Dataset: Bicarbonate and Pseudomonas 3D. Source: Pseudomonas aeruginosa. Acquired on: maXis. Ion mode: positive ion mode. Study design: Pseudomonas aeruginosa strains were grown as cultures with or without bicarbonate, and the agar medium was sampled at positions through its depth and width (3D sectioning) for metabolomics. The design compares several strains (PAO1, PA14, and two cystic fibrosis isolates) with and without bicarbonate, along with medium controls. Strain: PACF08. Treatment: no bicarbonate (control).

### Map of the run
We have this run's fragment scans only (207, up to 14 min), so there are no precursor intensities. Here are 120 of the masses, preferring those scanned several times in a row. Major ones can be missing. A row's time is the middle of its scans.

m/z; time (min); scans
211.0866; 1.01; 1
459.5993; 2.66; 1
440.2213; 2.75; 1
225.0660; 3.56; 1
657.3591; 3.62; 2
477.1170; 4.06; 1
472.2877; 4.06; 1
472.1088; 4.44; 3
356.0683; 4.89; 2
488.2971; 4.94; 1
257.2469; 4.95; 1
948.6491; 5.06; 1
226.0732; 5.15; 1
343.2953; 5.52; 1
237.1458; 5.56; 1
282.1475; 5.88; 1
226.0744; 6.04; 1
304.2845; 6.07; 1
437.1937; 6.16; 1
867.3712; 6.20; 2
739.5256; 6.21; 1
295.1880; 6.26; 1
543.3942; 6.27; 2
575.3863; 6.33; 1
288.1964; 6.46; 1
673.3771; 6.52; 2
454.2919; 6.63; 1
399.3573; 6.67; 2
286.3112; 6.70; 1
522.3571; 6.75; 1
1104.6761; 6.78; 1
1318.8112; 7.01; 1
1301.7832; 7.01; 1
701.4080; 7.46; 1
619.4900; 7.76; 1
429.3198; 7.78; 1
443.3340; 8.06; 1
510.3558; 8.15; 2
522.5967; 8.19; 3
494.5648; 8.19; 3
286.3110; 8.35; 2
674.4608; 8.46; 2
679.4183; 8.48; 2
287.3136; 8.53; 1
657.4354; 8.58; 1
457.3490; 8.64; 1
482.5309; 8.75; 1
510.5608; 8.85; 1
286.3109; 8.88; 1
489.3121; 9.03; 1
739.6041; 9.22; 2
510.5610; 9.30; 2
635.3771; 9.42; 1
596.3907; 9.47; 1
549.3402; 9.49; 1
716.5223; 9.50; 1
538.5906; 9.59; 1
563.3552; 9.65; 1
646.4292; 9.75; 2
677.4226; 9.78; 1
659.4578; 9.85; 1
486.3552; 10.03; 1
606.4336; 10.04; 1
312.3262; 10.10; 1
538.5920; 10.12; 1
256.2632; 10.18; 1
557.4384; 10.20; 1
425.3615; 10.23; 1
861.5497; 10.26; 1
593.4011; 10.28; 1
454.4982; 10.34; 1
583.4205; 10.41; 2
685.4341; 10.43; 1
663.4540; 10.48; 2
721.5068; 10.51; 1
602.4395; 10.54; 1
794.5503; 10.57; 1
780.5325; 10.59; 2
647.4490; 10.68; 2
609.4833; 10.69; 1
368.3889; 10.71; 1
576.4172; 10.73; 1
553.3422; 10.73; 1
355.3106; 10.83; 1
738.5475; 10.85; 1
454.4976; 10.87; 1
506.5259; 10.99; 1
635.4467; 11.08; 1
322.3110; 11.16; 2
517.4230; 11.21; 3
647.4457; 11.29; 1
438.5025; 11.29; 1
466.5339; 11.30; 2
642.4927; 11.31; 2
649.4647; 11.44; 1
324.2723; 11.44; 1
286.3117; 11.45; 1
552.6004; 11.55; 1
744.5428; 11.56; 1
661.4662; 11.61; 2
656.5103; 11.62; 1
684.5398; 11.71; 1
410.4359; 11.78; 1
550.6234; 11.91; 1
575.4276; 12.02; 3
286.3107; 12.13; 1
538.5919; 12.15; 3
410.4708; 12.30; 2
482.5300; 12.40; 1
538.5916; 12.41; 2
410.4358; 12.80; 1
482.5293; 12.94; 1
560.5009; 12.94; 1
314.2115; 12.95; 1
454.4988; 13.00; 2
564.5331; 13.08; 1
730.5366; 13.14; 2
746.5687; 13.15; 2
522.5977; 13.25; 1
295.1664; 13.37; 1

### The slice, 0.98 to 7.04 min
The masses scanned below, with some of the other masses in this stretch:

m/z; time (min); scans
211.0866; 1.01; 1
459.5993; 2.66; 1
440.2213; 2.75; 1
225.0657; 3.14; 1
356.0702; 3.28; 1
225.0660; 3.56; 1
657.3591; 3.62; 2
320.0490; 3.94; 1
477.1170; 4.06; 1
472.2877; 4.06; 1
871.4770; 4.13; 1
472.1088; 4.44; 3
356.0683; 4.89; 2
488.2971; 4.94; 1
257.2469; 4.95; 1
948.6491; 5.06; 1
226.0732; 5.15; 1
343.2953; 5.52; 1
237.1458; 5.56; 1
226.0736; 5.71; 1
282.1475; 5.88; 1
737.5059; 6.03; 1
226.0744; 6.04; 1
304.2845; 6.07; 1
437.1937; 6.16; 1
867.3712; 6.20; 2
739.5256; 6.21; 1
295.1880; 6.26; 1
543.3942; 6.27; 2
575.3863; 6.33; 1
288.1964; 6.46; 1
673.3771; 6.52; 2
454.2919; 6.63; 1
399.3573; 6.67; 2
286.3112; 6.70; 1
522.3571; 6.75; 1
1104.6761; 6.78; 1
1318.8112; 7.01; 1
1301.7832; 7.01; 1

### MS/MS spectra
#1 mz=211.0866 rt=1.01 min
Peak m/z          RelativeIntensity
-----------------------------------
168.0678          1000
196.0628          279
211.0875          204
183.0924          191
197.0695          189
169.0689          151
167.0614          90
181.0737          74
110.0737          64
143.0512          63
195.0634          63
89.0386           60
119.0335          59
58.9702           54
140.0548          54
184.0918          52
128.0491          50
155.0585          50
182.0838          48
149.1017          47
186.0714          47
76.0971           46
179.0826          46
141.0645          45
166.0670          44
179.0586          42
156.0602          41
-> Formula C13H10N2O, ion [M+H]+. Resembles Pyocyanin (Cn1c2cccc(=O)c-2nc2ccccc21) but not peak for peak; possibly an isomer. The isomer 2-Methoxyphenazine (COc1ccc2nc3ccccc3nc2c1) fits about as well.
Peaks:
- 211.0875 = C13H11N2O+ precursor
- 197.0695 = C12H9N2O+ loss of CH2
- 196.0628 = C12H8N2O+•
- 183.0924 = C12H11N2+ loss of CO
- 168.0678 = C11H8N2+•
- 167.0614 = C11H7N2+ loss of C2H4O

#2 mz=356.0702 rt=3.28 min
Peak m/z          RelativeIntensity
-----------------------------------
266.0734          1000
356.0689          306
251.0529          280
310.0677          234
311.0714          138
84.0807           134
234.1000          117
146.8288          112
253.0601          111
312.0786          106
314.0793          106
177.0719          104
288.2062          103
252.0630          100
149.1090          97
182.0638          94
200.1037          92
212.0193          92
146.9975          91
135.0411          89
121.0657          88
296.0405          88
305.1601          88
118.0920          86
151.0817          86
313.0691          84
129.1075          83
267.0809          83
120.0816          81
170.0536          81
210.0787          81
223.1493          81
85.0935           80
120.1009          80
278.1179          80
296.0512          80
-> Ion formula probably C17H14N3O4S+.
Peaks:
- 356.0689 = C17H14N3O4S+ precursor
- 312.0786 = C16H14N3O2S+ loss of CO2
- 311.0714 = C16H13N3O2S+•
- 266.0734 = C15H12N3S+ loss of C2H2O4
- 253.0601 = C14H9N2O3+
- 251.0529 = C16H11OS+
- 121.0657 = C8H9O+

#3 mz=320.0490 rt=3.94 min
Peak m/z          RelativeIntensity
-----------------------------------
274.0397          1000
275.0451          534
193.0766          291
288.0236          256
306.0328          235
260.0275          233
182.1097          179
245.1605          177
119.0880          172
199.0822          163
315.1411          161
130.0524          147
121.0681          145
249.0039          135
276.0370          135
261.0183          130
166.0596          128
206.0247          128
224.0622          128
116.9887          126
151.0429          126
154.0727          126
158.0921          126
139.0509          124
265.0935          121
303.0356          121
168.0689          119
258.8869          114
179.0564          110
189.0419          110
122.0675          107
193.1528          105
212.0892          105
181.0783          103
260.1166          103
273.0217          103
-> Losses from the precursor: CH4O to 288.0236, C2H4O2 to 260.0275. No formula scored well. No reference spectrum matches.

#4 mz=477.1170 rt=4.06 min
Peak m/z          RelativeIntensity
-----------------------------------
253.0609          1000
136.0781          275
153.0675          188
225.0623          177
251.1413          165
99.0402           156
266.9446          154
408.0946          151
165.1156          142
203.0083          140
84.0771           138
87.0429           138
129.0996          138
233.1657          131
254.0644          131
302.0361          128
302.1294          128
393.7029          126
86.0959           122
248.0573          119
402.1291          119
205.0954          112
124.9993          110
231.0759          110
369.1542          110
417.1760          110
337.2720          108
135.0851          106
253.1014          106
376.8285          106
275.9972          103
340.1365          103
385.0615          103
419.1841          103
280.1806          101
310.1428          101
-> Small ions: 87.0429 C4H7O2+, 86.0959 C5H12N+. No formula scored well. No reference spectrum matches.

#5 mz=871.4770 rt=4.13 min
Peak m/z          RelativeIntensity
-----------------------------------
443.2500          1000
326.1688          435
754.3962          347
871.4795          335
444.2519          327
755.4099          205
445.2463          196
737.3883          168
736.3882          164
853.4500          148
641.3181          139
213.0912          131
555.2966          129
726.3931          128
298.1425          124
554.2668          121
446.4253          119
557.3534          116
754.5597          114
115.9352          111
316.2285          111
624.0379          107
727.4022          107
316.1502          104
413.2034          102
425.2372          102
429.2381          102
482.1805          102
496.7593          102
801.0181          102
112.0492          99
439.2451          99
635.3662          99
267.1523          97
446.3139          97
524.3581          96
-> Small ions: 112.0492 C4H6N3O+. No formula scored well. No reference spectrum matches.

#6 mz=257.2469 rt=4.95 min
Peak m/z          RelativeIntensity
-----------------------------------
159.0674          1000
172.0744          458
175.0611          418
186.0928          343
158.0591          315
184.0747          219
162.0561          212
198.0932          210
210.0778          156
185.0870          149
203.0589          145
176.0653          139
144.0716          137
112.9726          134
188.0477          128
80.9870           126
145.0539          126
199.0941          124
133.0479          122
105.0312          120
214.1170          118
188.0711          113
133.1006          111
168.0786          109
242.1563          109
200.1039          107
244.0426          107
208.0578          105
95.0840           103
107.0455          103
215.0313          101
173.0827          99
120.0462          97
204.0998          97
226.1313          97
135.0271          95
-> No formula scored well. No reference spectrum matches.

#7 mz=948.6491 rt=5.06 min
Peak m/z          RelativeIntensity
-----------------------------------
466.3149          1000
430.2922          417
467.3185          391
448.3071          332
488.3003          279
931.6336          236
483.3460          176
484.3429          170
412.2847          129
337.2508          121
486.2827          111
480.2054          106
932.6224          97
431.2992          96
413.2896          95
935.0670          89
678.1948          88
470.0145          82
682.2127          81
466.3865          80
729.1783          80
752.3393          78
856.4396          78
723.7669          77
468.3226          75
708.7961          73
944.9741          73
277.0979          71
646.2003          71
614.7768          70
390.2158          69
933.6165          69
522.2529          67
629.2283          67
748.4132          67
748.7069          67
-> The ion is C52H90N3O12+. This ion alone may not settle the call.
Peaks:
- 932.6224 = C51H86N3O12+ loss of CH4
- 522.2529 = C23H40NO12+
- 488.3003 = C28H42NO6+
- 484.3429 = C30H46NO4+
- 483.3460 = C31H47O4+
- 448.3071 = C26H42NO5+
- 431.2992 = C23H43O7+
- 413.2896 = C23H41O6+
- 412.2847 = C26H38NO3+
- 390.2158 = C24H28N3O2+
- 337.2508 = C24H33O+
- 277.0979 = C17H13N2O2+

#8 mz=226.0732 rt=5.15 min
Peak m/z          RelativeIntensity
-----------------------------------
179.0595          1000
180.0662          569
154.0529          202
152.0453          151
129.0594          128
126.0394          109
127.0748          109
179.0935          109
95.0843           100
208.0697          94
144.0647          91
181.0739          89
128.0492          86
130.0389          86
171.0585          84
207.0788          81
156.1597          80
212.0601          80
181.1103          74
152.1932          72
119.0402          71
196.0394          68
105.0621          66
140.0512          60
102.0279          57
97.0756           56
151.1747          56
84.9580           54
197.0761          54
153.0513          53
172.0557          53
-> Losses from the precursor: CH2O2 to 180.0662. Small ions: 97.0756 C5H9N2+. No formula scored well. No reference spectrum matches.

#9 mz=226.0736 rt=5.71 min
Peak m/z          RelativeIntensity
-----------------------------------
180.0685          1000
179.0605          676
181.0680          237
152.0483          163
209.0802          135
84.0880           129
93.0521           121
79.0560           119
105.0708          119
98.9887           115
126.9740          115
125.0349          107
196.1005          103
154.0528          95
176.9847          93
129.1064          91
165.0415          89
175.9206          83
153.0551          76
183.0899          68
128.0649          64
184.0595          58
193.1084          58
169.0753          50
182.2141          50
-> Losses from the precursor: CH2O2 to 180.0685. Small ions: 105.0708 C8H9+. No formula scored well. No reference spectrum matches.

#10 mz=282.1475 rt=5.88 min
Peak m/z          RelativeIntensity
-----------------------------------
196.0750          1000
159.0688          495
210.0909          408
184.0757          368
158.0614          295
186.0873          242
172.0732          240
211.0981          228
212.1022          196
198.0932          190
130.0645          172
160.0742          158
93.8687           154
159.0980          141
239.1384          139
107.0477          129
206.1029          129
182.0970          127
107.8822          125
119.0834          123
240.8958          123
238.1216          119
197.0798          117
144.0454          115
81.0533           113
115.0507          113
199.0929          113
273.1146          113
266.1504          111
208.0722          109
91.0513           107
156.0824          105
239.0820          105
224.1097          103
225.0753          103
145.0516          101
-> Tentative formulas, best first: C18H20NO2+ 0.57. The first would be C18H19NO2 as [M+H]+. If C18H20NO2+: fragment formulas: 238.1216 C16H16NO+, 210.0909 C14H12NO+, 196.0750 C13H10NO+, 184.0757 C12H10NO+, 182.0970 C13H12N+, 144.0454 C9H6NO+, 130.0645 C9H8N+, 107.0477 C7H7O+. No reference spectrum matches.

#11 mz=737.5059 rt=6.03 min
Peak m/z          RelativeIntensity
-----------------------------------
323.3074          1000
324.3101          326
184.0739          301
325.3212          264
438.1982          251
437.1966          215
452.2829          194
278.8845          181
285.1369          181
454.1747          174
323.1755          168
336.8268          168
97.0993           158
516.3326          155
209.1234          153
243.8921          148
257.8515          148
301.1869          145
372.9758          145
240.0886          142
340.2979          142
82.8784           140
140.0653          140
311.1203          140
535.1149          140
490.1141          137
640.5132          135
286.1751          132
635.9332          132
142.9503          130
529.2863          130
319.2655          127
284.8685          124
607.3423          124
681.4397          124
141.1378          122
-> Losses from the precursor: C4H8 to 681.4397. Small ions: 141.1378 C8H17N2+. No formula scored well. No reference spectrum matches.

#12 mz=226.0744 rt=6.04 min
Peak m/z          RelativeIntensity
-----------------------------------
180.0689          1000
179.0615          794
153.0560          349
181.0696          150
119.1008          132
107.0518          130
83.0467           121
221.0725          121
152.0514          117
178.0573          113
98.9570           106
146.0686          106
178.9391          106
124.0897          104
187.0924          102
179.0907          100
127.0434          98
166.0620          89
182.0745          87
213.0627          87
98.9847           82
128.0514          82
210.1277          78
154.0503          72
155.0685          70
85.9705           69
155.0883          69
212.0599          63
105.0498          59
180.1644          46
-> Ion formula probably C7H16NO5S+.
Peaks:
- 212.0599 = C6H14NO5S+ loss of CH2
- 180.0689 = C6H14NO3S+ loss of CH2O2
- 179.0907 = C7H15O5+ loss of HNS
- 154.0503 = C7H8NO3+
- 128.0514 = C6H10NS+
- 107.0518 = C4H11OS+
- 85.9705 = C2NOS+

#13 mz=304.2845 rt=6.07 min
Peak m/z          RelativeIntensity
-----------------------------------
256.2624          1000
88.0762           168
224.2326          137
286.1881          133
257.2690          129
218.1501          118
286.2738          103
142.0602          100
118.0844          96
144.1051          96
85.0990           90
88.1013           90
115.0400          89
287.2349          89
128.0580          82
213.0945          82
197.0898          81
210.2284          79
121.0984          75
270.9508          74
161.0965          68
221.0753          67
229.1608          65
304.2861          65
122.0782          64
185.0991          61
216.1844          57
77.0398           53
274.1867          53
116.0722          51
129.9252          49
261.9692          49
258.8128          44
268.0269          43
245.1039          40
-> The ion is C17H38NO3+.
Peaks:
- 304.2861 = C17H38NO3+ precursor
- 286.2738 = C17H36NO2+ loss of H2O
- 256.2624 = C16H34NO+ loss of CH4O2
- 88.0762 = C4H10NO+

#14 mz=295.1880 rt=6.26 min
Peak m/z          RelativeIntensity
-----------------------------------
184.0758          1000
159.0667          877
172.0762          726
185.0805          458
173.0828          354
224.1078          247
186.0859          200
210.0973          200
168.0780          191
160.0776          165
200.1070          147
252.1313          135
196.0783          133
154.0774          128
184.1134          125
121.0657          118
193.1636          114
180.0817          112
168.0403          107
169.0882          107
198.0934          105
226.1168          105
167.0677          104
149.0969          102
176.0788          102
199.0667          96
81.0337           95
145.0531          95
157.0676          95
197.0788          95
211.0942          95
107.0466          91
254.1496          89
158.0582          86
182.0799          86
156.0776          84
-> No formula scored well. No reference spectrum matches.

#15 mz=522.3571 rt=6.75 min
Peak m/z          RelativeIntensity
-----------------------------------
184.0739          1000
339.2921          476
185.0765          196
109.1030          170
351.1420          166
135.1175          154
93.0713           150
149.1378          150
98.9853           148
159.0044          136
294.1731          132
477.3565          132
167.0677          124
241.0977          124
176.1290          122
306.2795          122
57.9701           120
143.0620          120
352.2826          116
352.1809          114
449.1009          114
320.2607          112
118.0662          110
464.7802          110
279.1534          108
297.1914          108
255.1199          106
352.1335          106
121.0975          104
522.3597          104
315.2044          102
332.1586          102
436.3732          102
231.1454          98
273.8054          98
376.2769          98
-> lysophosphatidylcholine; LPC 18:1; C26H52NO7P; [M+H]+.
Peaks:
- 522.3597 = C26H53NO7P+ precursor
- 352.2826 = C21H38NO3+
- 339.2921 = C24H37N+•
- 306.2795 = C20H36NO+
- 241.0977 = C12H18O3P+
- 184.0739 = C5H15NO4P+
- 176.1290 = C8H18NO3+
- 159.0044 = C2H8O6P+
- 135.1175 = C10H15+
- 118.0662 = C8H8N+

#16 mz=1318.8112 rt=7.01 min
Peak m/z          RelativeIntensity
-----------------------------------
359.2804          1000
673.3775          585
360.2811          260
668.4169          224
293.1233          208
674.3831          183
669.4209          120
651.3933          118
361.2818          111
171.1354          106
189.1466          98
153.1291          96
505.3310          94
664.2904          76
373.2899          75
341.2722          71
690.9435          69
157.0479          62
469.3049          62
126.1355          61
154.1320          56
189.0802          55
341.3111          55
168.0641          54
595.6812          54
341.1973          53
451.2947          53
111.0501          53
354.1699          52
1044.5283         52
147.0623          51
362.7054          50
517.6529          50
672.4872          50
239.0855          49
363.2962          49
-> Ion formula probably C64H120NO26+. This ion alone may not settle the call.

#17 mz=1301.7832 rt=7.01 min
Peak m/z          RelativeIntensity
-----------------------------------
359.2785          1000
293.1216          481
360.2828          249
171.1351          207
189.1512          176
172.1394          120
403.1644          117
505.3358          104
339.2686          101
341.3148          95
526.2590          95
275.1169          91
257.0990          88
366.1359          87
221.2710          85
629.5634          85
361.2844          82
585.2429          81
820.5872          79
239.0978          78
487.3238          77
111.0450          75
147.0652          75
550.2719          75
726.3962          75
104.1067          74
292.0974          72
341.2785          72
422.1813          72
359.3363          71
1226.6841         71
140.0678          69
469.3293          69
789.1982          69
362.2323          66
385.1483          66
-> Ion C64H117O26+, likely [M+H]+ of C64H116O26; structure open. This scan alone may not settle the call.
Peaks:
- 505.3358 = C26H49O9+
- 469.3293 = C30H45O4+
- 385.1483 = C18H25O9+
- 359.2785 = C20H39O5+
- 339.2686 = C24H35O+
- 293.1216 = C12H21O8+
- 147.0652 = C6H11O4+
- 111.0450 = C6H7O2+

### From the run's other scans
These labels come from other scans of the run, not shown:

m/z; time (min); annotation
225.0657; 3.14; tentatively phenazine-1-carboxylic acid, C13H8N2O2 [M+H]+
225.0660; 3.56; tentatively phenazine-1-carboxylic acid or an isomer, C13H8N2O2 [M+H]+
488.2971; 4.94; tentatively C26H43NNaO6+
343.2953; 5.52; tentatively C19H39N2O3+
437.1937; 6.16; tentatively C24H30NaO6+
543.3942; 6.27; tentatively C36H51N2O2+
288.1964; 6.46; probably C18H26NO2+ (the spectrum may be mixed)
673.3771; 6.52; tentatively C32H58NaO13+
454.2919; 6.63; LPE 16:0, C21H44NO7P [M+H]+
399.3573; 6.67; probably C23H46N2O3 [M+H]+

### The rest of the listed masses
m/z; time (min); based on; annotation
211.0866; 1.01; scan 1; tentatively Pyocyanin or an isomer, C13H10N2O [M+H]+
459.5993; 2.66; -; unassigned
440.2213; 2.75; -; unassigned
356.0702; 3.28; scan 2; tentatively C17H14N3O4S+
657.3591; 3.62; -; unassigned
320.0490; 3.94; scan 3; unassigned
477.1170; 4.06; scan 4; unassigned
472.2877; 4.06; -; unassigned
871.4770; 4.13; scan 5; unassigned
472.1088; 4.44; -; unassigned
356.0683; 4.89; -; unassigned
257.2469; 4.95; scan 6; unassigned
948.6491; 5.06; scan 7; probably C52H90N3O12+
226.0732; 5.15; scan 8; unassigned
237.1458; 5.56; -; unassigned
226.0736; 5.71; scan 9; unassigned
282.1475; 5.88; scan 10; unassigned
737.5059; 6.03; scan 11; unassigned
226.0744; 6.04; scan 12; tentatively C7H16NO5S+
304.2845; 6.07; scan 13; C17H38NO3+
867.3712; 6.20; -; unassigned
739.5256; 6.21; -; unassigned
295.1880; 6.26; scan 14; unassigned
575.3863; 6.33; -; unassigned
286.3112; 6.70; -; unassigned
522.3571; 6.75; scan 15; LPC 18:1, C26H52NO7P [M+H]+
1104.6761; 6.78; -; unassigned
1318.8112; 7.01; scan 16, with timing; probably [M+NH4]+ of the molecule that gives 1301.7832 (C64H116O26)
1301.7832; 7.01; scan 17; probably C64H116O26 [M+H]+

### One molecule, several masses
- At 7.01 min, 2 masses probably come from one molecule, C64H116O26: 1301.7832 [M+H]+ and 1318.8112 [M+NH4]+.